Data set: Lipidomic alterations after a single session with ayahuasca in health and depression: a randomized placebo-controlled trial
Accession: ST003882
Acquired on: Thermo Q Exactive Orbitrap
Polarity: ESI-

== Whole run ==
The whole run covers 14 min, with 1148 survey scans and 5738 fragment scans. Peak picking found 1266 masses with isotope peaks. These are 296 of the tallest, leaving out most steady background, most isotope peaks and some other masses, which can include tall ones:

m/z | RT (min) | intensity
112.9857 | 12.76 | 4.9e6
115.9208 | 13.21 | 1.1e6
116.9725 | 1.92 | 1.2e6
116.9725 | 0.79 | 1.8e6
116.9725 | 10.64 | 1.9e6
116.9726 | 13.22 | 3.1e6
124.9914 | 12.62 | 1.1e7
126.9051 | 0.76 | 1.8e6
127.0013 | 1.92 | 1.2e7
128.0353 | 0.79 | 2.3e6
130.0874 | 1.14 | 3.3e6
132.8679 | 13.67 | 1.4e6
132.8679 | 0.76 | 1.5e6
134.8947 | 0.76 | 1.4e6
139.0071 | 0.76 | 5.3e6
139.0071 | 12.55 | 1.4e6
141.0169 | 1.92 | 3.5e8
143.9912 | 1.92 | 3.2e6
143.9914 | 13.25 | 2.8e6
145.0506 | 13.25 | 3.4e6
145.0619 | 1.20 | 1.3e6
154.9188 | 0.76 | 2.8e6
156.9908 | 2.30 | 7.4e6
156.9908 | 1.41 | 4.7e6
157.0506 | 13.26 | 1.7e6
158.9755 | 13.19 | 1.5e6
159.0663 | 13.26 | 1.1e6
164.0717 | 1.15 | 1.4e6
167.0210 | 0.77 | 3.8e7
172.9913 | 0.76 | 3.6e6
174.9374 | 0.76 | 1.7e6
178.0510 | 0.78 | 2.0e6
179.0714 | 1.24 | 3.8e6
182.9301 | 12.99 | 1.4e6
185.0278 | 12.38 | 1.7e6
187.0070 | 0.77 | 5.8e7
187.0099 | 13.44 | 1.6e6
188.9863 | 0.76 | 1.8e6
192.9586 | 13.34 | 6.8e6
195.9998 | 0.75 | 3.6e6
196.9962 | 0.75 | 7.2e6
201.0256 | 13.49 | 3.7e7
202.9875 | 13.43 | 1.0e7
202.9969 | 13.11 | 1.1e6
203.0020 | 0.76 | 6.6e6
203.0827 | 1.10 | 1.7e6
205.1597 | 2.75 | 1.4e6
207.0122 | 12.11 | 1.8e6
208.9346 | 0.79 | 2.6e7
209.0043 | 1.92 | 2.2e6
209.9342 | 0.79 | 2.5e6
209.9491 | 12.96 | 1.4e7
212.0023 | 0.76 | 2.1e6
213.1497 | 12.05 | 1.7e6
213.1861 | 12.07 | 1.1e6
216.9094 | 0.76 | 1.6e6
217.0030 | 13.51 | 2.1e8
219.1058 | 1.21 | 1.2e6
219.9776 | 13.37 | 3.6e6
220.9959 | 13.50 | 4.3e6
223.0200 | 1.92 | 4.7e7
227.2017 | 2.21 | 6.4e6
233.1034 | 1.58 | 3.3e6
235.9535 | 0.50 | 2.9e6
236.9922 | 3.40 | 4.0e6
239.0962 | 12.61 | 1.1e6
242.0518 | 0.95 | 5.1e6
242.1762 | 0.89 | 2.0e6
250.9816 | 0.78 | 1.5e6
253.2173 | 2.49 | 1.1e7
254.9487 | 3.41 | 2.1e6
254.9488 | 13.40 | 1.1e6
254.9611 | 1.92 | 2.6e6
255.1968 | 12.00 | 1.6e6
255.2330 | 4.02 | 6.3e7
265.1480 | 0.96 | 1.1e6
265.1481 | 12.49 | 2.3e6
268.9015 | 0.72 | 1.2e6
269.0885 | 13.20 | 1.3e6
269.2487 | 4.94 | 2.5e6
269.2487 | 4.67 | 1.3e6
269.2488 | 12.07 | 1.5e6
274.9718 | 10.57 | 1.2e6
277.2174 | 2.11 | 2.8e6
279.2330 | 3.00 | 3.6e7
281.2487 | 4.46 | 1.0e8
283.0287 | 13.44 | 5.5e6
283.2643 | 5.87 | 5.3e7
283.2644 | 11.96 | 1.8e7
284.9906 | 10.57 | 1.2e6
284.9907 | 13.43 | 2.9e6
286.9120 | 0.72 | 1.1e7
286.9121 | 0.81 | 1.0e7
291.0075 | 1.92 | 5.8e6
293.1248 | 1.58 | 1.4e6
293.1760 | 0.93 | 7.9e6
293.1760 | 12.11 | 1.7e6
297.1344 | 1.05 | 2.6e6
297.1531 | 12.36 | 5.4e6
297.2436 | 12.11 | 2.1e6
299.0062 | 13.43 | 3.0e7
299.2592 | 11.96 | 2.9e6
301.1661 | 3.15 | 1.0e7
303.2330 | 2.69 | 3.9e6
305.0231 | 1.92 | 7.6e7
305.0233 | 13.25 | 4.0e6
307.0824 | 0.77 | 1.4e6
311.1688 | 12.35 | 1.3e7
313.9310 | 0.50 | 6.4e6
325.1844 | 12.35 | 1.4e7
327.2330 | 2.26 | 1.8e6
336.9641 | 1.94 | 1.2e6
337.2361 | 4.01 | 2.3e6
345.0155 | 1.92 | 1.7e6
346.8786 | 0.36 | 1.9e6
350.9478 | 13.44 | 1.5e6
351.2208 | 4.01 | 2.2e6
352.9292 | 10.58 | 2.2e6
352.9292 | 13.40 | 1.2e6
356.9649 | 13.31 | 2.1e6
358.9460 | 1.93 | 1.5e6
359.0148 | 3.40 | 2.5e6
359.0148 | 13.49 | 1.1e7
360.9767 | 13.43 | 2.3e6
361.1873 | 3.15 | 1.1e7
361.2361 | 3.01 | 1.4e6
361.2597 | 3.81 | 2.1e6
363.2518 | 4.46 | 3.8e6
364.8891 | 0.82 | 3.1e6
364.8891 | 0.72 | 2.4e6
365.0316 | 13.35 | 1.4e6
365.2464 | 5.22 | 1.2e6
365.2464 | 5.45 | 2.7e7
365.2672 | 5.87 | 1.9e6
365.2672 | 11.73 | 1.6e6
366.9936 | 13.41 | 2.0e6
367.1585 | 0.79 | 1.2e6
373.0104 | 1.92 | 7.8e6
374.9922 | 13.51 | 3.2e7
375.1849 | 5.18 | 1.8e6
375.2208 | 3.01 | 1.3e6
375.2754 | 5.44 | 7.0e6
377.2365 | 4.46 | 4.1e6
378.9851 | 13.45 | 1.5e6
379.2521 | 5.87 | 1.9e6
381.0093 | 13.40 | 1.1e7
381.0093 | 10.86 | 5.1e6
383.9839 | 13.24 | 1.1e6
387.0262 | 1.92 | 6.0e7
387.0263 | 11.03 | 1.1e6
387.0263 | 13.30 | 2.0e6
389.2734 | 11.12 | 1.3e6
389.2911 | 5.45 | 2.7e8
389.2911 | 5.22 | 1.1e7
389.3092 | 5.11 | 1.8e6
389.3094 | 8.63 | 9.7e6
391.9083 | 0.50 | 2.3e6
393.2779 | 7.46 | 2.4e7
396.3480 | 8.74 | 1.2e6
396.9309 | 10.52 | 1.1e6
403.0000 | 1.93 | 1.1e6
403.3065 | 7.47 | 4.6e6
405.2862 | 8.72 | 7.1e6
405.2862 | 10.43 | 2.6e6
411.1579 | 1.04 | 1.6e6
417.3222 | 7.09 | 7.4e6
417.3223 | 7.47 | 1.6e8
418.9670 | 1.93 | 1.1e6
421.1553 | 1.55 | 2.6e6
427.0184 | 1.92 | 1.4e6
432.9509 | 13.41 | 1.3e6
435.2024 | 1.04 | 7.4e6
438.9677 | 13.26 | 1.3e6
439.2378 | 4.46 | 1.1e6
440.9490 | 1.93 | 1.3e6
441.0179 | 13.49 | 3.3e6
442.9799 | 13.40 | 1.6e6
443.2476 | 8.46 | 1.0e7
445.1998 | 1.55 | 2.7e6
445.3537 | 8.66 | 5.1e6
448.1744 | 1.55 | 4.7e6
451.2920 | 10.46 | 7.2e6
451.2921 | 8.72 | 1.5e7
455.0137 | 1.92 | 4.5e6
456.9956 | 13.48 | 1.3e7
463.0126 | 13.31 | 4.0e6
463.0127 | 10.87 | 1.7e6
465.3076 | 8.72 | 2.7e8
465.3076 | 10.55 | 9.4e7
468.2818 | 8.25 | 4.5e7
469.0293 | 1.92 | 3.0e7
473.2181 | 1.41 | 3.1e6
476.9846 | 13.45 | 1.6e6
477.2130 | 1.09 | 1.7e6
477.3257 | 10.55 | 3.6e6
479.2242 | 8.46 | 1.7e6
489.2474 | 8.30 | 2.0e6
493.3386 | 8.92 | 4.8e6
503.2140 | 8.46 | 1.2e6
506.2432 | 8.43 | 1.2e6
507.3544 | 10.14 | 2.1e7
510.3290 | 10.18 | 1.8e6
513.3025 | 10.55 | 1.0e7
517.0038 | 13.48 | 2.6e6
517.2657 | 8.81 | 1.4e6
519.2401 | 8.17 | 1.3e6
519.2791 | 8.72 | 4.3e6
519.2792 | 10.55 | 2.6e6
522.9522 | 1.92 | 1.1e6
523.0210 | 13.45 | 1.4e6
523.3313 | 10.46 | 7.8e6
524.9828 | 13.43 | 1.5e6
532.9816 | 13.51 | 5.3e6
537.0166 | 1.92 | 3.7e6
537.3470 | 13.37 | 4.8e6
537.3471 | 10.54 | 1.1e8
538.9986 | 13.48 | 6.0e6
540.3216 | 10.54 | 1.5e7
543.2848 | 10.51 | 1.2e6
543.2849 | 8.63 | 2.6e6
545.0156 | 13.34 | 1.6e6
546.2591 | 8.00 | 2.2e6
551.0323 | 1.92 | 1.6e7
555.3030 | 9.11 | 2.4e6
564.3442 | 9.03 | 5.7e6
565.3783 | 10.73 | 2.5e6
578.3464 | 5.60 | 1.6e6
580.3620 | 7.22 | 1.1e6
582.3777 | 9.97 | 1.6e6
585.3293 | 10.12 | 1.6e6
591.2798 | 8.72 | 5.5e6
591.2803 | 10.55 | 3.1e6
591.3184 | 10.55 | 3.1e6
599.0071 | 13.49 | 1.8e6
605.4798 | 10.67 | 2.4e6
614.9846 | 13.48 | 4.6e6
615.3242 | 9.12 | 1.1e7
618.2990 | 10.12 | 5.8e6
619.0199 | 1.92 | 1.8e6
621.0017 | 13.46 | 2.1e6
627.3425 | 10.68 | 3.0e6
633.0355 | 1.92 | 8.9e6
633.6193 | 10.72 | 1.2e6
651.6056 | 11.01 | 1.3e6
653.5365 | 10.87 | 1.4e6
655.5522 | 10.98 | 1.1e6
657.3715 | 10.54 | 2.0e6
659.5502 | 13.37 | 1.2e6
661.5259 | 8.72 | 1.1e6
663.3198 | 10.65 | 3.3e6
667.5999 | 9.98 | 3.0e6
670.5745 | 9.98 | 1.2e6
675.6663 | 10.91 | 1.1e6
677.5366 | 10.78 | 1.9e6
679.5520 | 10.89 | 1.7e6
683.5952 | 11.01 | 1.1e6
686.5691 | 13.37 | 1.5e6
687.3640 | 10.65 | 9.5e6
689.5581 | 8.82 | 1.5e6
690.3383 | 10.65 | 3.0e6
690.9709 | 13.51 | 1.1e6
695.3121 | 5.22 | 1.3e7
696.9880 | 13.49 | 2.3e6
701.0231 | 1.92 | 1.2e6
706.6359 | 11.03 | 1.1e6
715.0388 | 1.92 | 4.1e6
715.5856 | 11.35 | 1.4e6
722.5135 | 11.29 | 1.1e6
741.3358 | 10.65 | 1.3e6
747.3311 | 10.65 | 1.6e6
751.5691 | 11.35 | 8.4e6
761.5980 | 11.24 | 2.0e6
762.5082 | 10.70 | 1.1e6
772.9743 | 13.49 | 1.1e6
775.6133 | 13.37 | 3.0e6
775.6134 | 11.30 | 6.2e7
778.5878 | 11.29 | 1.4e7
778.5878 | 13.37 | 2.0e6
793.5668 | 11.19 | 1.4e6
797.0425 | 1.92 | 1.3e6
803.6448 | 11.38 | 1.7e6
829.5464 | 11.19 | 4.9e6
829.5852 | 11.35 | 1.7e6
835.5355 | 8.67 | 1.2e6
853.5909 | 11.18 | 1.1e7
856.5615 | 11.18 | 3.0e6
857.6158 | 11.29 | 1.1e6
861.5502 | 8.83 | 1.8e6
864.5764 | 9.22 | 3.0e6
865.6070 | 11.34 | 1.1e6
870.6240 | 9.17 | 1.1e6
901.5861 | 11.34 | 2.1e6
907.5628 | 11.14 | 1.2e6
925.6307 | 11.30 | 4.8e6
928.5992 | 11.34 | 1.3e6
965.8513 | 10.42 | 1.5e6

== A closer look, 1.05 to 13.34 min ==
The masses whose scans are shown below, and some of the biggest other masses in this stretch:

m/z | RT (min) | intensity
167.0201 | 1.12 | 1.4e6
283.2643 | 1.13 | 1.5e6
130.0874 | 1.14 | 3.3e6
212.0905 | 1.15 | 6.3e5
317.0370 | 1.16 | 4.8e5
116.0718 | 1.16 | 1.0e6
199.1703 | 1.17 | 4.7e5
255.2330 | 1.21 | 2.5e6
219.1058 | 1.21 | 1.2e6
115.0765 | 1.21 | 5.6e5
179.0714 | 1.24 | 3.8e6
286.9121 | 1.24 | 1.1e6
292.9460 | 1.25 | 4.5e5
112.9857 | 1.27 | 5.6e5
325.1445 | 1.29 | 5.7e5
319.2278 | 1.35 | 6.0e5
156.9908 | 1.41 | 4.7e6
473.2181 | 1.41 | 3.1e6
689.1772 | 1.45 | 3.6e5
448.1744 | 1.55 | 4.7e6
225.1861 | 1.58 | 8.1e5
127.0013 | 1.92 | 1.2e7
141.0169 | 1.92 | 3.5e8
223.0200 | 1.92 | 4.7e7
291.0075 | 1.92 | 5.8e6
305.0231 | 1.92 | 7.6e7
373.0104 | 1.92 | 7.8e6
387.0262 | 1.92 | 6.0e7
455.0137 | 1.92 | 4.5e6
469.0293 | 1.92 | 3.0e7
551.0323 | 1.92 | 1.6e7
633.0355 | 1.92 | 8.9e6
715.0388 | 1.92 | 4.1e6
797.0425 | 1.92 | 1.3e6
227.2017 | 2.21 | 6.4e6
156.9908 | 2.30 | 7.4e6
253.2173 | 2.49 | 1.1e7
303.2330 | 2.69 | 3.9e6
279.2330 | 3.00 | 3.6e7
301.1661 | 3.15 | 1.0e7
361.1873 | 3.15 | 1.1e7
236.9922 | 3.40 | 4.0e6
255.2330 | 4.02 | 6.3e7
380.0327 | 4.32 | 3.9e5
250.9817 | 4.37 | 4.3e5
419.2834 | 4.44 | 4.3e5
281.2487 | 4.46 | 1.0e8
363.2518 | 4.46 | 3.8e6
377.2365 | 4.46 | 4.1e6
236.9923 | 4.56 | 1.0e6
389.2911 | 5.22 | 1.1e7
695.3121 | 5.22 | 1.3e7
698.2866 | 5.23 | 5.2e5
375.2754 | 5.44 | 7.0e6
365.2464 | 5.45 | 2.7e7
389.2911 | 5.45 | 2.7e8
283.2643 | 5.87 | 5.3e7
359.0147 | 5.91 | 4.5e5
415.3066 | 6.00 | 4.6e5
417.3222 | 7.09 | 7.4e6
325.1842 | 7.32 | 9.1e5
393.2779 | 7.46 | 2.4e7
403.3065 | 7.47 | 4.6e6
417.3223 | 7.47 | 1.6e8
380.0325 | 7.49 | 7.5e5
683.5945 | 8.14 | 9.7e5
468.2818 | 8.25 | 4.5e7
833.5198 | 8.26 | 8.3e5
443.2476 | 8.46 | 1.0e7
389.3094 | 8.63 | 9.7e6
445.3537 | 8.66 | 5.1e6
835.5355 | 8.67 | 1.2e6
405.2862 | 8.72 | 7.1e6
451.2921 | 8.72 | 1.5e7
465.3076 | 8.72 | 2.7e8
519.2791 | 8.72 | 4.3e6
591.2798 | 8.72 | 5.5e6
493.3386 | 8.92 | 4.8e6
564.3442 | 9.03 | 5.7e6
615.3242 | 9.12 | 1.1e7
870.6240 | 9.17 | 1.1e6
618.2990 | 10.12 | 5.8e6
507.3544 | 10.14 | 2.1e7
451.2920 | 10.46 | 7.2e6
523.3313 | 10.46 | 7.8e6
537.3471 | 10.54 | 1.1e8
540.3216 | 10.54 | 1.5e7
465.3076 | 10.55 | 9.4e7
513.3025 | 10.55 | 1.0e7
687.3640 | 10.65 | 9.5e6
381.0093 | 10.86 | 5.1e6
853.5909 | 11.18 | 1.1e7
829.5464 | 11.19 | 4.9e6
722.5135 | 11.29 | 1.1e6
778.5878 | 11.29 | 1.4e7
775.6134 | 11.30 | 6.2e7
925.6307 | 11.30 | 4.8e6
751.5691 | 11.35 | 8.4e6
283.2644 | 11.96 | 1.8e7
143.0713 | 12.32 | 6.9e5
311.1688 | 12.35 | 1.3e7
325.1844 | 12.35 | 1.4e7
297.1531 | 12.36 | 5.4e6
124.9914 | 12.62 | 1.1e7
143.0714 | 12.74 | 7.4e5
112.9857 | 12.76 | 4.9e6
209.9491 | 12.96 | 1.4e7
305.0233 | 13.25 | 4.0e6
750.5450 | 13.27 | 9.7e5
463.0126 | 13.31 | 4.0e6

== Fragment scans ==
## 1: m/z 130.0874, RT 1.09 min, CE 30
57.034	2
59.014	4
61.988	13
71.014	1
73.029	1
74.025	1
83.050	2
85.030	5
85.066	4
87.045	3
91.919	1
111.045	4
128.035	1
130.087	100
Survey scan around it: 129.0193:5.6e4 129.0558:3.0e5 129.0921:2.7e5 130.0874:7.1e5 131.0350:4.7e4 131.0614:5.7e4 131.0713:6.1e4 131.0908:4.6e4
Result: Losses from the precursor: CH3NO to 85.066, C2H7N to 85.030. Composition C6H12NO2-; not identified further. Class: Carboxylic acids and derivatives.

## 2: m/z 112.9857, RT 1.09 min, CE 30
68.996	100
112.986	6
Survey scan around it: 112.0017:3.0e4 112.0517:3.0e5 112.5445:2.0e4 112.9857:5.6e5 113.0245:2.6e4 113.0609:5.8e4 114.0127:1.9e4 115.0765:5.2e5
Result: Losses from the precursor: CO2 to 68.996. [M-H]- of C2HF3O2; best candidate, uncertain: Trifluoroacetic acid, O=C(O)C(F)(F)F. Class: Carboxylic acids and derivatives.
Ranked candidates for C2HF3O2 [M-H]-: Trifluoroacetic acid, O=C(O)C(F)(F)F, p=69%; none of these, p=31%

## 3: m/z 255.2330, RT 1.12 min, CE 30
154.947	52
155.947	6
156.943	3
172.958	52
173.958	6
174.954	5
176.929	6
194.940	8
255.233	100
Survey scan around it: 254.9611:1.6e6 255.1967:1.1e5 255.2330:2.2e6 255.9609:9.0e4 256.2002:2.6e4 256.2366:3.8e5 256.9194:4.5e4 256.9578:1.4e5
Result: Composition C16H31O2-; not identified further. Much of the strong signal is not assigned to this ion.

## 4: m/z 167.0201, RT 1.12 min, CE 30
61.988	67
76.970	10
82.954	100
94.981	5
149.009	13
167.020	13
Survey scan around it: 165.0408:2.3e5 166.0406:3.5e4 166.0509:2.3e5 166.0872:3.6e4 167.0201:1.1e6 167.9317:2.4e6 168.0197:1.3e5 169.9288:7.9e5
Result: Reads as magnesium adduct ion (MgC3H10NO3Cl-).

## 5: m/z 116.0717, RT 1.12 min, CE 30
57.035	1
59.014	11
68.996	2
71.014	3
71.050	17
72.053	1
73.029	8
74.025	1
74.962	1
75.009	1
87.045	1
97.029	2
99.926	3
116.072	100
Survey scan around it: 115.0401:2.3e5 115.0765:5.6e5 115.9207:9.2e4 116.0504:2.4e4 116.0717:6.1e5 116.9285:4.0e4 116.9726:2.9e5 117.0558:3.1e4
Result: C5H10NO2-; most likely C5H11NO2 as [M-H]-. No structure assigned.

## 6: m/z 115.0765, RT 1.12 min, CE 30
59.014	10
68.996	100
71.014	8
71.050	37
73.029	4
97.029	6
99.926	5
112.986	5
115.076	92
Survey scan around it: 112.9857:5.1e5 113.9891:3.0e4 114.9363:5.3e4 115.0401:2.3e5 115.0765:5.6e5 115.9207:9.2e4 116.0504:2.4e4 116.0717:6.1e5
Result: Losses from the precursor: C4H8 to 59.014. Assigned product ions: 73.029 C3H5O2-, 71.050 C4H7O-, 71.014 C3H3O2-, 59.014 C2H3O2-. C6H11O2-; most likely C6H12O2 as [M-H]-. No structure assigned.

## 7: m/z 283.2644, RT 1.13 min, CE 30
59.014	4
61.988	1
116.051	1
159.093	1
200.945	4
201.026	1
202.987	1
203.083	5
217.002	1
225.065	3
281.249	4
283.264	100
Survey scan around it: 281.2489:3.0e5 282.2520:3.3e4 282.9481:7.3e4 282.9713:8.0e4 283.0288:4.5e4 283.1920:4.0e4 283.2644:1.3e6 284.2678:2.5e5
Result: Composition C18H35O2-; not identified further.

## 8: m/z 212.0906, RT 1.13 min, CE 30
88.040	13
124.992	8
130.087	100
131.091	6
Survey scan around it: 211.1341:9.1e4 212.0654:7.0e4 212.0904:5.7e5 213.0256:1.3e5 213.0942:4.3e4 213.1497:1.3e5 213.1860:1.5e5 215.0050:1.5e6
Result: Small ions: 130.087 C6H12NO2-, 88.040 C3H6NO2-. No formula scored well. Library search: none.

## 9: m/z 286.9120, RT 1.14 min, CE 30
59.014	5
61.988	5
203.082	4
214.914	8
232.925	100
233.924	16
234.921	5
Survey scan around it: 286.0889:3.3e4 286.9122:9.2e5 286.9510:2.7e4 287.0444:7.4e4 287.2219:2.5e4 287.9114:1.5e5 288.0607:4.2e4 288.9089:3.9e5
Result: Likely inorganic or metal-containing ion.

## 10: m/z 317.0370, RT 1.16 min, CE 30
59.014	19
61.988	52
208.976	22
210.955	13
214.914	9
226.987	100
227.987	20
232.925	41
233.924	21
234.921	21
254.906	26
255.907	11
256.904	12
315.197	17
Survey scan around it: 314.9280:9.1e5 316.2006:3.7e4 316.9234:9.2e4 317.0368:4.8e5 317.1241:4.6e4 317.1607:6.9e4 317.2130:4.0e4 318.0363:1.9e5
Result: Likely inorganic or metal-containing ion.

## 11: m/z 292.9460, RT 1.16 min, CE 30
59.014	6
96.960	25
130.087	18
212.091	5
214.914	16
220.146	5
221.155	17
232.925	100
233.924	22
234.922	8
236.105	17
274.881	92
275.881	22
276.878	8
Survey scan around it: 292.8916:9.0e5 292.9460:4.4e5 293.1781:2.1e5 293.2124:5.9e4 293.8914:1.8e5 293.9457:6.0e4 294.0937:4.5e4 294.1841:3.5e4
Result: Likely inorganic or metal-containing ion. The spectrum may be mixed.

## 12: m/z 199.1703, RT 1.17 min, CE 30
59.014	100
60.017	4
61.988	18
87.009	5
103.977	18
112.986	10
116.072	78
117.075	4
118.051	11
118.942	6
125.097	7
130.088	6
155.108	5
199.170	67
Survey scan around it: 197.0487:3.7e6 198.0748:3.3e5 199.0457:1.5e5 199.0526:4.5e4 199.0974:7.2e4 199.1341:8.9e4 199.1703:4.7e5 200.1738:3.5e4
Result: Assigned product ions: 155.108 C9H15O2-, 125.097 C8H13O-, 59.014 C2H3O2-. Composition C12H23O2-; not identified further.

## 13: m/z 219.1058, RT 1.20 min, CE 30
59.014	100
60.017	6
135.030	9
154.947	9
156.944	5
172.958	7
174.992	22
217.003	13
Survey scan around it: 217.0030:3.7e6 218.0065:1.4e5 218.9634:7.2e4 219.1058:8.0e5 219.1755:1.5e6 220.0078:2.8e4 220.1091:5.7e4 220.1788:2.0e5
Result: Small ions: 59.014 C2H3O2-. Ranked ion formulas (unconfirmed): C10H19O3S-, score 0.20. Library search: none. The spectrum may be mixed.

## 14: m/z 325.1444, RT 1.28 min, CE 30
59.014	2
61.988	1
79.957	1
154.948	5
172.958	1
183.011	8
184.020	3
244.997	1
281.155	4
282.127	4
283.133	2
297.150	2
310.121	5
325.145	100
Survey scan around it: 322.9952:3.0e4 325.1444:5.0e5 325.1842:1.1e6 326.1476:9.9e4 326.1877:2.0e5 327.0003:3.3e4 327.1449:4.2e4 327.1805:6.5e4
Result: Losses from the precursor: CO2 to 281.155. Ion formula probably C20H21O4-. The spectrum may be mixed.

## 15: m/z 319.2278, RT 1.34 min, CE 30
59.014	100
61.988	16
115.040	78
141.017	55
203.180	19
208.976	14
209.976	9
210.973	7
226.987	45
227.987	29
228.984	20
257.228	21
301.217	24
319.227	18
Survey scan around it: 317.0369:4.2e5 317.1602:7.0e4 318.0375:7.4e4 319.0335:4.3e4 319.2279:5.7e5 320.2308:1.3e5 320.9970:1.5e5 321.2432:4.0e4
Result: Composition C20H31O3-; not identified further. Class: Fatty Acyls.

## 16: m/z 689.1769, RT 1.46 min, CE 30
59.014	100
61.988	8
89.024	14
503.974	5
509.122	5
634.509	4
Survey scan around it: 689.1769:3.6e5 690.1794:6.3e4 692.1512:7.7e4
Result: Small ions: 89.024 C3H5O3-, 59.014 C2H3O2-. Ranked ion formulas (unconfirmed): C19H38N4O21P-, score 0.43. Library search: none.

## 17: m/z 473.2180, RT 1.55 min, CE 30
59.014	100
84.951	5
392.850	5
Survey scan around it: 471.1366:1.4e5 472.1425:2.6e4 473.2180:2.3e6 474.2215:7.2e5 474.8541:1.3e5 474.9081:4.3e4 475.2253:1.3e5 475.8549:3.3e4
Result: Small ions: 59.014 C2H3O2-. Ranked ion formulas (unconfirmed): C26H33O8-, score 0.89. The first would be C26H34O8 as [M-H]-. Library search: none.

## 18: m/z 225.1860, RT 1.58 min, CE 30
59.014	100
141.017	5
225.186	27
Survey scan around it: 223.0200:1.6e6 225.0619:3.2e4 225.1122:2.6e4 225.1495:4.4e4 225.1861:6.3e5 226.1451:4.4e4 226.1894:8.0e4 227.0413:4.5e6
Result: Composition C14H25O2-; not identified further. Class: Fatty Acyls.
Ranked candidates for C14H26O2 [M-H]-: 7E-Dodecenyl acetate, CCCCC=CCCCCCCOC(C)=O, p=25%; none of these, p=75%

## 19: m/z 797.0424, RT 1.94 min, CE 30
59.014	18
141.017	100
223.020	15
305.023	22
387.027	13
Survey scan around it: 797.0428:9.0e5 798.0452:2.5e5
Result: Reads as salt cluster ion (C20H30O20Na9-).

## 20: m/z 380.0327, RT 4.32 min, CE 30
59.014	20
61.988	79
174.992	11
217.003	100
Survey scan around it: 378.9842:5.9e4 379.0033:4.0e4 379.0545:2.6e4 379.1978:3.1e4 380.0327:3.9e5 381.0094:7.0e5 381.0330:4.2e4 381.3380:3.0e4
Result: Small ions: 59.014 C2H3O2-. Ranked ion formulas (unconfirmed): C16H9F3N3O3S-, score 0.86. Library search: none.

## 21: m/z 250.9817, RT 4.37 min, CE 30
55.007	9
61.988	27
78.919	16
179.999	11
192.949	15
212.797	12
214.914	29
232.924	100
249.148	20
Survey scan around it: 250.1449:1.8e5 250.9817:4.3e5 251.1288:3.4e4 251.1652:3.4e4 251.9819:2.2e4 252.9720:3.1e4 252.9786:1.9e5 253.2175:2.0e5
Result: Likely inorganic or metal-containing ion.

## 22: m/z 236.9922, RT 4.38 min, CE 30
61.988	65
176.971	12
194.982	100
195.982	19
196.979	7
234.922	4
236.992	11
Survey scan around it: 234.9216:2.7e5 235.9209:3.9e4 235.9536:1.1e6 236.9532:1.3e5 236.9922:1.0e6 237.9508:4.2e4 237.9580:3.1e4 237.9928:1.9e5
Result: Likely inorganic or metal-containing ion.

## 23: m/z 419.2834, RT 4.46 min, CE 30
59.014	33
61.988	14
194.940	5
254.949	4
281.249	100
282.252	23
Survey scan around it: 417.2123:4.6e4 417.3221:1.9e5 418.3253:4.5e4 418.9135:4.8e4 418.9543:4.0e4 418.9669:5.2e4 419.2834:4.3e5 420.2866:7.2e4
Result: Small ions: 59.014 C2H3O2-. Ranked ion formulas (unconfirmed): C22H43O5S-, score 0.16; C24H40N2O2P-, score 0.10. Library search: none.

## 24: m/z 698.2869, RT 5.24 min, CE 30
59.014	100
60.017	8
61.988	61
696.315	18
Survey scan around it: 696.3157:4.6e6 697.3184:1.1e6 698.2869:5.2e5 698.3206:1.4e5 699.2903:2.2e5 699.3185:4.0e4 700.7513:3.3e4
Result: Small ions: 59.014 C2H3O2-. Ranked ion formulas (unconfirmed): C33H50NO11P2-, score 0.66. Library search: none.

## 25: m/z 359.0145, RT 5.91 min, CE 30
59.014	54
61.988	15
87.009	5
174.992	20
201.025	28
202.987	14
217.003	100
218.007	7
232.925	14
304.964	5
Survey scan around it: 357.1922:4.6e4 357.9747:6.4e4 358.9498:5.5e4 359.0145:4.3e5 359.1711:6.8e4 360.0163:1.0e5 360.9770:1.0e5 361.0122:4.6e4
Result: Small ions: 87.009 C3H3O3-, 59.014 C2H3O2-. Ranked ion formulas (unconfirmed): C9H16N2O7PS2-, score 0.11. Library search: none.

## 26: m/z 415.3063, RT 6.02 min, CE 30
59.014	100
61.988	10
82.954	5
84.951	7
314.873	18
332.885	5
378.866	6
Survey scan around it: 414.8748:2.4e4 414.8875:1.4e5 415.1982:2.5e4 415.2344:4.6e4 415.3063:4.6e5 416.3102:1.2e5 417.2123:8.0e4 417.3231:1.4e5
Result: Ion formula probably C23H43O6-.

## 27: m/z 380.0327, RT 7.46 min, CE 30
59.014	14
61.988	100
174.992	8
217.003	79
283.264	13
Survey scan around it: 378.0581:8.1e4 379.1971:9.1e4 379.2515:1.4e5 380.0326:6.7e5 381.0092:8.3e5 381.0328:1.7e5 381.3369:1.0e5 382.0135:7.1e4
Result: Small ions: 59.014 C2H3O2-. Ranked ion formulas (unconfirmed): C16H9F3N3O3S-, score 0.76. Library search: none.

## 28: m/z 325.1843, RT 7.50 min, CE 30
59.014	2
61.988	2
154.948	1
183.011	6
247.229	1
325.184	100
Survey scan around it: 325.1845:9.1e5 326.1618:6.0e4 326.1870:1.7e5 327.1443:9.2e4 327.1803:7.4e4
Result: Ion formula probably C18H29O3S-. Class: Benzene and substituted derivatives.

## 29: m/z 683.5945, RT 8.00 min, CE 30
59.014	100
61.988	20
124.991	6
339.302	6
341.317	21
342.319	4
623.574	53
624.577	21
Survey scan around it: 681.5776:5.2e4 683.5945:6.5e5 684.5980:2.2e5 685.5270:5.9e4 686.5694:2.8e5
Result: Fragments: 623.574 C38H75N2O4-, 341.317 C20H41N2O2-, 339.302 C20H39N2O2-, 59.014 C2H3O2-. Level 4: C40H79N2O6-.

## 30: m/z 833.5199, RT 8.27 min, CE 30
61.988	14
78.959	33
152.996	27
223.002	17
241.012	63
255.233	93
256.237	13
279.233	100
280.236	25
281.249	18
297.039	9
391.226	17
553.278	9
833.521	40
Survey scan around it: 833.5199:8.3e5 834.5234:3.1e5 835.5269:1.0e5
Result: Fragments are those of a phosphatidylinositol. Mass fits PI 16:0_18:2, C43H79O13P, as [M-H]-.

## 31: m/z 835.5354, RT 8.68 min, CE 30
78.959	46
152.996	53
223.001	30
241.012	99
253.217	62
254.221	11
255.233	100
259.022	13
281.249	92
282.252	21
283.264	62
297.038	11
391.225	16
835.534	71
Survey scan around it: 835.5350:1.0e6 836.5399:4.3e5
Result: Lipid: PI 34:1 (C43H81O13P, [M-H]-).

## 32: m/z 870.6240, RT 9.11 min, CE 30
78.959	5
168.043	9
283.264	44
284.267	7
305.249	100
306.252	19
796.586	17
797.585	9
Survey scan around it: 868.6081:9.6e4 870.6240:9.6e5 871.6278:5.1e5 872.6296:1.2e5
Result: Assigned product ions: 305.249 C20H33O2-, 283.264 C18H35O2-. Fragments are those of a phosphatidylcholine. Mass fits PC 18:0_20:3, C46H86NO8P, as [M+CH3COO]-.

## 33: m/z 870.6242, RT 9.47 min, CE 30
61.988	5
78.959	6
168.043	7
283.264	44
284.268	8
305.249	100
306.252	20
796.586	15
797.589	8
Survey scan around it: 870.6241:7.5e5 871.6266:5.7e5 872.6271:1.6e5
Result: Lipid: PC 18:0_20:3 (C46H86NO8P, [M+CH3COO]-). Double-bond positions are not determined.

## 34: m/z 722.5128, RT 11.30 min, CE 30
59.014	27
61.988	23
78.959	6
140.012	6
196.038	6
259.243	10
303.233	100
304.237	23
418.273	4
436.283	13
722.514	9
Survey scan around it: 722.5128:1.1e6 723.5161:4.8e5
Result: Assigned ions: 436.283 C21H43NO6P-, 303.233 C20H31O2-, 259.243 C19H31-, 59.014 C2H3O2-. Composition C41H73NO7P-; not identified further. Class: Glycerophospholipids.

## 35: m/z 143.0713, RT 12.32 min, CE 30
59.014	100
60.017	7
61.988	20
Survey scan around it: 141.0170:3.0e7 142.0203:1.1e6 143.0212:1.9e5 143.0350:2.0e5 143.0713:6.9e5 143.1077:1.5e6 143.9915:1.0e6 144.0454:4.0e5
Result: Composition C7H11O3-; not identified further.

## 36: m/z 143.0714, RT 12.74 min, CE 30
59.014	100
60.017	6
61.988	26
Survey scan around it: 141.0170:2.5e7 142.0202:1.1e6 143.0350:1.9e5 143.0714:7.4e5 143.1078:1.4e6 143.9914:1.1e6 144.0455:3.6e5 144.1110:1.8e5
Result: Composition C7H11O3-; not identified further.

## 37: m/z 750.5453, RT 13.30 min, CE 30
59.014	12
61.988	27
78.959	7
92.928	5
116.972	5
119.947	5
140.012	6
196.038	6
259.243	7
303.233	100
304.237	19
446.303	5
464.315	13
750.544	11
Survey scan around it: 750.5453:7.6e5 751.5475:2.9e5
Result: Fragments: 464.315 C23H47NO6P-, 303.233 C20H31O2-. Composition C43H77NO7P-; not identified further. Class: Glycerophospholipids.

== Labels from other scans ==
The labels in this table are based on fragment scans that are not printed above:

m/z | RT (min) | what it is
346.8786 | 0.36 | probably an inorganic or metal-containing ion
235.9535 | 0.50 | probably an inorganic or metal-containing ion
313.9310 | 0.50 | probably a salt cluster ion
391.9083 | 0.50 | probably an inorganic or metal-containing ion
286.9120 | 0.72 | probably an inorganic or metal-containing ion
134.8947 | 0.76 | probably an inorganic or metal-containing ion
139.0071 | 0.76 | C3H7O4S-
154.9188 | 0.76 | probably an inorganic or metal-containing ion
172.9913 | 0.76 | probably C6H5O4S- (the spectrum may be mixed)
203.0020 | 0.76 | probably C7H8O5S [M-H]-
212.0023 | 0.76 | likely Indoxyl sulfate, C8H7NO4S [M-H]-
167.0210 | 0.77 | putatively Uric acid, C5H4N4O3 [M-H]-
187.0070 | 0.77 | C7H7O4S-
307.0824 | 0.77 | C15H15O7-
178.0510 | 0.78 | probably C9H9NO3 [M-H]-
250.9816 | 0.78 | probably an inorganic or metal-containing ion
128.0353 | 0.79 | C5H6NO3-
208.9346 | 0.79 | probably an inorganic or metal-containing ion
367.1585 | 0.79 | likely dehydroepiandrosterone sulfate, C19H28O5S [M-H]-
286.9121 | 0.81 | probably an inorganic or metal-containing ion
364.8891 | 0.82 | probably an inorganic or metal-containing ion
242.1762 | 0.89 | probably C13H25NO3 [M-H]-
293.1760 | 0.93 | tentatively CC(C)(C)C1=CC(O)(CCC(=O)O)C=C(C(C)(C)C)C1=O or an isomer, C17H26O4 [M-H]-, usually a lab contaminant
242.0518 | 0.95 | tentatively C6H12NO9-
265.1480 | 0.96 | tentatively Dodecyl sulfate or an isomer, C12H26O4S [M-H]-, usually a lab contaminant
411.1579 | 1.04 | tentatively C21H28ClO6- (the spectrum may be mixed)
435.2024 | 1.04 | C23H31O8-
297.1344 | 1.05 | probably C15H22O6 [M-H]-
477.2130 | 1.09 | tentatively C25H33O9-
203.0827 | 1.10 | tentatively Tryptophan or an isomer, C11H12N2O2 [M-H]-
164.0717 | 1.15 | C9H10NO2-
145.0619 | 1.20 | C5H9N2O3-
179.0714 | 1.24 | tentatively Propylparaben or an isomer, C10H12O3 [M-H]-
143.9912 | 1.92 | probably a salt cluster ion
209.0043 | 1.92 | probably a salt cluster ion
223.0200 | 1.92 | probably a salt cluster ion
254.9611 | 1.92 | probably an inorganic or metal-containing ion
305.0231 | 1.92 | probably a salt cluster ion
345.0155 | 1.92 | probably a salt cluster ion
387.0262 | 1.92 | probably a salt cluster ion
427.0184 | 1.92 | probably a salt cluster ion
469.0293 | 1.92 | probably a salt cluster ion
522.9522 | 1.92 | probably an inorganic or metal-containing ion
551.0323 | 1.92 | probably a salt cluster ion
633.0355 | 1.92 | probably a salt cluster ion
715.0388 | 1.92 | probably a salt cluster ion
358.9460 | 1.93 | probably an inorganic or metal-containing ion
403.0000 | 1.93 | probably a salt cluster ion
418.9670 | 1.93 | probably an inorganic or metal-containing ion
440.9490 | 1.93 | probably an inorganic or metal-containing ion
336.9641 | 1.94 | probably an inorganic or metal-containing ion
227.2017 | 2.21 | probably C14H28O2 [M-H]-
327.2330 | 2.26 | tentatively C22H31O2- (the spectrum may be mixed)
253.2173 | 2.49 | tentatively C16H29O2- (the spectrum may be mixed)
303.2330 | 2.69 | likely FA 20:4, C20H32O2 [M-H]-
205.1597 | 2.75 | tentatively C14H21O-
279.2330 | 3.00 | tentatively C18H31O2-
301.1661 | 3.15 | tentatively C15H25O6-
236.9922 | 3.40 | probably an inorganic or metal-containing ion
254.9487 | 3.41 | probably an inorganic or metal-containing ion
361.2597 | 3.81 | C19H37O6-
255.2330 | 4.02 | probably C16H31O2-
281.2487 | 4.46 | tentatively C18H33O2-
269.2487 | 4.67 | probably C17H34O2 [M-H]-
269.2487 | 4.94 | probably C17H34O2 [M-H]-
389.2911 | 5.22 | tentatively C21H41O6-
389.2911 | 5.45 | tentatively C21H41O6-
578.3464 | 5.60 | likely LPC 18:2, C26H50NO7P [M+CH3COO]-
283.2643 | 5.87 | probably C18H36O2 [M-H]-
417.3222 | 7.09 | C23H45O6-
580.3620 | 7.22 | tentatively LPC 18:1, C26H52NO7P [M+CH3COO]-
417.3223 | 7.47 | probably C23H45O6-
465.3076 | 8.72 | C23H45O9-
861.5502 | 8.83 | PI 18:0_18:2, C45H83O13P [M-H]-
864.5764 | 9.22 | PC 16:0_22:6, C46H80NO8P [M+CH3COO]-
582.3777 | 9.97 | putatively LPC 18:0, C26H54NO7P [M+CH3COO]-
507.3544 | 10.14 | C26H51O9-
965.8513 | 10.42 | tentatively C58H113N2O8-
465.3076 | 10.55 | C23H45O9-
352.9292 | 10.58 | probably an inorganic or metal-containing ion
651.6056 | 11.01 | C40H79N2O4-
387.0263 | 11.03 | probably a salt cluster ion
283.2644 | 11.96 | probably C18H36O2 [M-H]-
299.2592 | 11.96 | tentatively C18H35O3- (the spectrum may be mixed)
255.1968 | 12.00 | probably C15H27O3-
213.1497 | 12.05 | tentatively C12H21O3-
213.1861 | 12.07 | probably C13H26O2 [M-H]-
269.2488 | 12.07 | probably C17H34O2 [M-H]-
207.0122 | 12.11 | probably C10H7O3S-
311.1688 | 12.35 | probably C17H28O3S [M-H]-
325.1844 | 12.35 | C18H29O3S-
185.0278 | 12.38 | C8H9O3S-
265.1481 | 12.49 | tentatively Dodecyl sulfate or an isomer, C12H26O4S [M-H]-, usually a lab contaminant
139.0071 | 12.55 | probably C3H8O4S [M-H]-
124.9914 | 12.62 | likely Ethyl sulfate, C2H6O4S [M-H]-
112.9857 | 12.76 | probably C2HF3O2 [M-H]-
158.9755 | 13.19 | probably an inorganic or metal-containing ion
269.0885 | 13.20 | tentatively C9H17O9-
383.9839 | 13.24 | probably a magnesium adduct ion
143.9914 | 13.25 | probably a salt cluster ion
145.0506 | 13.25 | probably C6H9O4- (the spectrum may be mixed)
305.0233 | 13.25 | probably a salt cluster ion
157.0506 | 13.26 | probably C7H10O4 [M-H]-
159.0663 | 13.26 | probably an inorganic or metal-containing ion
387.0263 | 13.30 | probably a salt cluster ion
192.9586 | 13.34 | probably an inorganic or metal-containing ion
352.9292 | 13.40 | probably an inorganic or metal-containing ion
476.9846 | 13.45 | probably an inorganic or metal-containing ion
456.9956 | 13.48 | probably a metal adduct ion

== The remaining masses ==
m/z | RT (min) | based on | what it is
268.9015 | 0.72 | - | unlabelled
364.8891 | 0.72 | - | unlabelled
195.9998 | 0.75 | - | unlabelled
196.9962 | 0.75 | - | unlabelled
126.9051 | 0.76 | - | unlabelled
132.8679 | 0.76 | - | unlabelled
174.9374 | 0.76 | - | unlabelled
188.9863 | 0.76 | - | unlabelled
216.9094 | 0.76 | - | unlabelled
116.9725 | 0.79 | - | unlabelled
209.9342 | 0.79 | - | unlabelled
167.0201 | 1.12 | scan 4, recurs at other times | probably a magnesium adduct ion (perhaps background, or a peak's tail)
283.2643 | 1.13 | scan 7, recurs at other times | probably C18H35O2- (perhaps background, or a peak's tail)
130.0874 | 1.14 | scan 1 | C6H12NO2-
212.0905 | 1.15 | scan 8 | unlabelled
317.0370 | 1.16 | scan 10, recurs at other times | probably an inorganic or metal-containing ion (perhaps background, or a peak's tail)
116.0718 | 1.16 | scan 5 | probably C5H11NO2 [M-H]-
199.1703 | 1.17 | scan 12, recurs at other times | probably C12H23O2- (perhaps background, or a peak's tail)
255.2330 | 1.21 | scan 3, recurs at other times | probably C16H31O2- (the spectrum may be mixed) (perhaps background, or a peak's tail)
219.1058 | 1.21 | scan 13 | unlabelled
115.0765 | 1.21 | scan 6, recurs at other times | probably C6H12O2 [M-H]- (perhaps background, or a peak's tail)
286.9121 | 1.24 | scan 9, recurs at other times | probably an inorganic or metal-containing ion (perhaps background, or a peak's tail)
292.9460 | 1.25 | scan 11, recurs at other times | probably an inorganic or metal-containing ion (perhaps background, or a peak's tail)
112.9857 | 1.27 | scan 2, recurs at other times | tentatively Trifluoroacetic acid, C2HF3O2 [M-H]-, usually a lab contaminant (perhaps background, or a peak's tail)
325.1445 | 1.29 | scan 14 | tentatively C20H21O4- (the spectrum may be mixed)
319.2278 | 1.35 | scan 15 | C20H31O3-
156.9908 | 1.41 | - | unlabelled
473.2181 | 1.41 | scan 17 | unlabelled
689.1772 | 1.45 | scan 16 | unlabelled
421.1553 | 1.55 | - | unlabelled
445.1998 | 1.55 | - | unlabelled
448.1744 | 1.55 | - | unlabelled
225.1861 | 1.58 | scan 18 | C14H25O2-
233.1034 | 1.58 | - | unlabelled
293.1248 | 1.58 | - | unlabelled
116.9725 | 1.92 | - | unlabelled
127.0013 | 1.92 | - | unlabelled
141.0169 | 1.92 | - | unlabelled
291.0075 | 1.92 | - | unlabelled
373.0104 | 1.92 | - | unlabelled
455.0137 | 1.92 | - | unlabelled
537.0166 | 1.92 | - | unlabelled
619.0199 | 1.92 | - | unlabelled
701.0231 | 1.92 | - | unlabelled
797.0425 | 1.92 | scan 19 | probably a salt cluster ion
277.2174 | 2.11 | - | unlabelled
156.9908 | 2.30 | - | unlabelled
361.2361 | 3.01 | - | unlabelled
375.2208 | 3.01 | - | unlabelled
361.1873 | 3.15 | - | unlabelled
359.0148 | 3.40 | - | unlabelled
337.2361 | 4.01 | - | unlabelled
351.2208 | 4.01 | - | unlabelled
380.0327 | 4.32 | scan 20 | unlabelled
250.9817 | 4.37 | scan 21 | probably an inorganic or metal-containing ion
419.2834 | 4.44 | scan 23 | unlabelled
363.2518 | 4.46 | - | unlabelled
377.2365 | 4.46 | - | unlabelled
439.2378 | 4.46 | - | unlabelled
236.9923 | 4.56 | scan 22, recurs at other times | probably an inorganic or metal-containing ion (perhaps background, or a peak's tail)
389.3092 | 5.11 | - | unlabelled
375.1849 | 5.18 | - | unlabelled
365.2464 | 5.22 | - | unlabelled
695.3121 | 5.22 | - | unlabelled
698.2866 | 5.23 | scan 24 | unlabelled
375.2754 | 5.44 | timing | probably [M+HCOO]- of the molecule that gives 389.2911 (tentatively C19H38O4)
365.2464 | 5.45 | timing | probably [M+Cl]- of the molecule that gives 389.2911 (tentatively C19H38O4)
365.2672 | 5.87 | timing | probably [M-H+CH3COONa]- of the molecule that gives 283.2643 (C18H36O2)
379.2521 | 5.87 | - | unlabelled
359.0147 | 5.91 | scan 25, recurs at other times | unlabelled (perhaps background, or a peak's tail)
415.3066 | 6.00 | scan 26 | tentatively C23H43O6-
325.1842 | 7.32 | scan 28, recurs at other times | tentatively C18H29O3S- (perhaps background, or a peak's tail)
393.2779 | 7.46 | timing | probably [M+Cl]- of the molecule that gives 417.3223 (C21H42O4)
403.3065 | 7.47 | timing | probably [M+HCOO]- of the molecule that gives 417.3223 (C21H42O4)
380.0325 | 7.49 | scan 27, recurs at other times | unlabelled (perhaps background, or a peak's tail)
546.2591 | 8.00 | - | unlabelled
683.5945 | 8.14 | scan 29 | C40H79N2O6-
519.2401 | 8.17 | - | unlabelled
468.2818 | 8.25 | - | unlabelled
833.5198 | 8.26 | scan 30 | PI 16:0_18:2, C43H79O13P [M-H]-
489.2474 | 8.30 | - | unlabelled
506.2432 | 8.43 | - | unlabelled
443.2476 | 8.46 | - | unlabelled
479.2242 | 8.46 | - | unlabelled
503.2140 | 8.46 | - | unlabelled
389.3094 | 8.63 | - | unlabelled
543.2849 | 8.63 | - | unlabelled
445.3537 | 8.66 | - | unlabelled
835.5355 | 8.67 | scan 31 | PI 34:1, C43H81O13P [M-H]-
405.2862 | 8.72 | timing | probably [M-H]- of the molecule that gives 465.3076 (C21H42O7)
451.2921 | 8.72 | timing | probably [M+HCOO]- of the molecule that gives 465.3076 (C21H42O7)
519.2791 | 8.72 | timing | probably [M+CF3COO]- of the molecule that gives 465.3076 (C21H42O7)
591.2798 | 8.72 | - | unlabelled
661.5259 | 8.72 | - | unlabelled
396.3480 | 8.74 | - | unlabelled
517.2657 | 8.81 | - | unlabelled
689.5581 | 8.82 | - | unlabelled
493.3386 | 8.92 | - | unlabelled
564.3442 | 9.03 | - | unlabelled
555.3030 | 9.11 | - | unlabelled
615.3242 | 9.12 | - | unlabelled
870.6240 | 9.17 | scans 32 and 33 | PC 18:0_20:3, C46H86NO8P [M+CH3COO]-
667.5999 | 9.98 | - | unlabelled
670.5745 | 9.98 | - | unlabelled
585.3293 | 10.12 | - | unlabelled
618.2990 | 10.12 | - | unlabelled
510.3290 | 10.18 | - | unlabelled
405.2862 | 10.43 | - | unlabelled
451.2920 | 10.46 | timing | probably [M+HCOO]- of the molecule that gives 465.3076 (C21H42O7)
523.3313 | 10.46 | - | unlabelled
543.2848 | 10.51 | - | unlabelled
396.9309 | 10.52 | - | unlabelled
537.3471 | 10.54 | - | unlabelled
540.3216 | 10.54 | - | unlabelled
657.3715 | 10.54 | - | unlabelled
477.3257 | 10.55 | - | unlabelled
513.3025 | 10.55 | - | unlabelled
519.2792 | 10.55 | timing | probably [M+CF3COO]- of the molecule that gives 465.3076 (C21H42O7)
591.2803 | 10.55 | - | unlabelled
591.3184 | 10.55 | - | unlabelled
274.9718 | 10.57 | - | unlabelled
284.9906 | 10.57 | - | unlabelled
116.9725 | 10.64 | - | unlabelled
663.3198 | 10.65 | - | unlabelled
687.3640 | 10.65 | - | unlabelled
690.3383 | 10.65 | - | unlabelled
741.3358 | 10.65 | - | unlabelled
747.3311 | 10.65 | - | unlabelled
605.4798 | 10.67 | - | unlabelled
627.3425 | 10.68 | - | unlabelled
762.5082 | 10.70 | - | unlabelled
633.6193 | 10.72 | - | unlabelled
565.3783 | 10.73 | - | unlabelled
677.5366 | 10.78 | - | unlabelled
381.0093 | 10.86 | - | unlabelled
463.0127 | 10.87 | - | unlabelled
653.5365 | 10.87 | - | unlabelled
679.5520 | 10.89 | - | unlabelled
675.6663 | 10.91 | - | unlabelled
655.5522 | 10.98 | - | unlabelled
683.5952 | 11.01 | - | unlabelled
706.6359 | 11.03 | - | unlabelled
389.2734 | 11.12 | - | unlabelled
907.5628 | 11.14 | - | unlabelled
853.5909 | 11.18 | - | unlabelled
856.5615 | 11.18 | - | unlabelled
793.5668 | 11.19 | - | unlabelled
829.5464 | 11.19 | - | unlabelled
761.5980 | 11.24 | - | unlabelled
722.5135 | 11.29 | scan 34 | C41H73NO7P-
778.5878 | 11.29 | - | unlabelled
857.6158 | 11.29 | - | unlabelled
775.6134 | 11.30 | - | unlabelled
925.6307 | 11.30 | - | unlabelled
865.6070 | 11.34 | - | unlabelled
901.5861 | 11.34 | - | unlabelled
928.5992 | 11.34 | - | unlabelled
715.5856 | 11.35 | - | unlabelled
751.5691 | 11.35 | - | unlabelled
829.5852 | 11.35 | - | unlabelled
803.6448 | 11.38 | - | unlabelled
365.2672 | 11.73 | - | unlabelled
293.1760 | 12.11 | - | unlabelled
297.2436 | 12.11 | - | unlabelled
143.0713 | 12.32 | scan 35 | C7H11O3-
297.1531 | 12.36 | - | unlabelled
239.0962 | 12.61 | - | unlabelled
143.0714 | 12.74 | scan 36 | C7H11O3-
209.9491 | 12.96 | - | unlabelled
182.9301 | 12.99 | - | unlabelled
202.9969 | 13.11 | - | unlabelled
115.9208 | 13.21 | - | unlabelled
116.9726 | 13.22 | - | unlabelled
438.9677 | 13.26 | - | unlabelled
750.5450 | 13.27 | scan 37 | C43H77NO7P-
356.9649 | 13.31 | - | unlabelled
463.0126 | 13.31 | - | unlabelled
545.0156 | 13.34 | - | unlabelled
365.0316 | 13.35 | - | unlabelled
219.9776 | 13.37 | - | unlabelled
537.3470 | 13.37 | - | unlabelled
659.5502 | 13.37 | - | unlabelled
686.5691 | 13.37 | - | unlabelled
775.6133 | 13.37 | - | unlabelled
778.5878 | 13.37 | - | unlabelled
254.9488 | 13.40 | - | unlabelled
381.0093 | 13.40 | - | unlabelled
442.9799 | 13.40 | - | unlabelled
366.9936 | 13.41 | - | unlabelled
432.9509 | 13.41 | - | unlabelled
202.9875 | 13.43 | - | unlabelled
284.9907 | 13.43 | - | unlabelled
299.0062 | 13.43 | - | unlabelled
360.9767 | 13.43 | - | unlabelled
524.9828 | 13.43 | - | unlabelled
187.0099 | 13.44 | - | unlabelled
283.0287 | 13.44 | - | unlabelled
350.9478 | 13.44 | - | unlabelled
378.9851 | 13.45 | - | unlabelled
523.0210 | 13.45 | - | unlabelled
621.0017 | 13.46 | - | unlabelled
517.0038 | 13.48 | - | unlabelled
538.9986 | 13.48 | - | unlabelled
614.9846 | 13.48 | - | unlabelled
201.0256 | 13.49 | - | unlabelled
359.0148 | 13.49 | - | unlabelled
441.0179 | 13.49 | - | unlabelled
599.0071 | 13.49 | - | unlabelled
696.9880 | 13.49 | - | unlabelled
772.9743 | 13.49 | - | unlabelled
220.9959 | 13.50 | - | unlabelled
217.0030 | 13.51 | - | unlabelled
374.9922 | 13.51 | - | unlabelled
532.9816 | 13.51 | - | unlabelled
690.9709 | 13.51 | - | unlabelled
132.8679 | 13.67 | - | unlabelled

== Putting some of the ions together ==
- At 5.45 min, 3 masses probably come from one molecule, C19H38O4: 389.2911 [M+CH3COO]-, 375.2754 [M+HCOO]- and 365.2464 [M+Cl]-.
- At 5.87 min, 2 masses probably come from one molecule, C18H36O2: 283.2643 [M-H]- and 365.2672 [M-H+CH3COONa]-.
- At 7.47 min, 3 masses probably come from one molecule, C21H42O4: 417.3223 [M+CH3COO]-, 403.3065 [M+HCOO]- and 393.2779 [M+Cl]-.
- At 8.72 min, 4 masses probably come from one molecule, C21H42O7: 465.3076 [M+CH3COO]-, 405.2862 [M-H]-, 451.2921 [M+HCOO]- and 519.2791 [M+CF3COO]-.
- At 10.55 min, 3 masses probably come from one molecule, C21H42O7: 465.3076 [M+CH3COO]-, 451.2920 [M+HCOO]- and 519.2792 [M+CF3COO]-.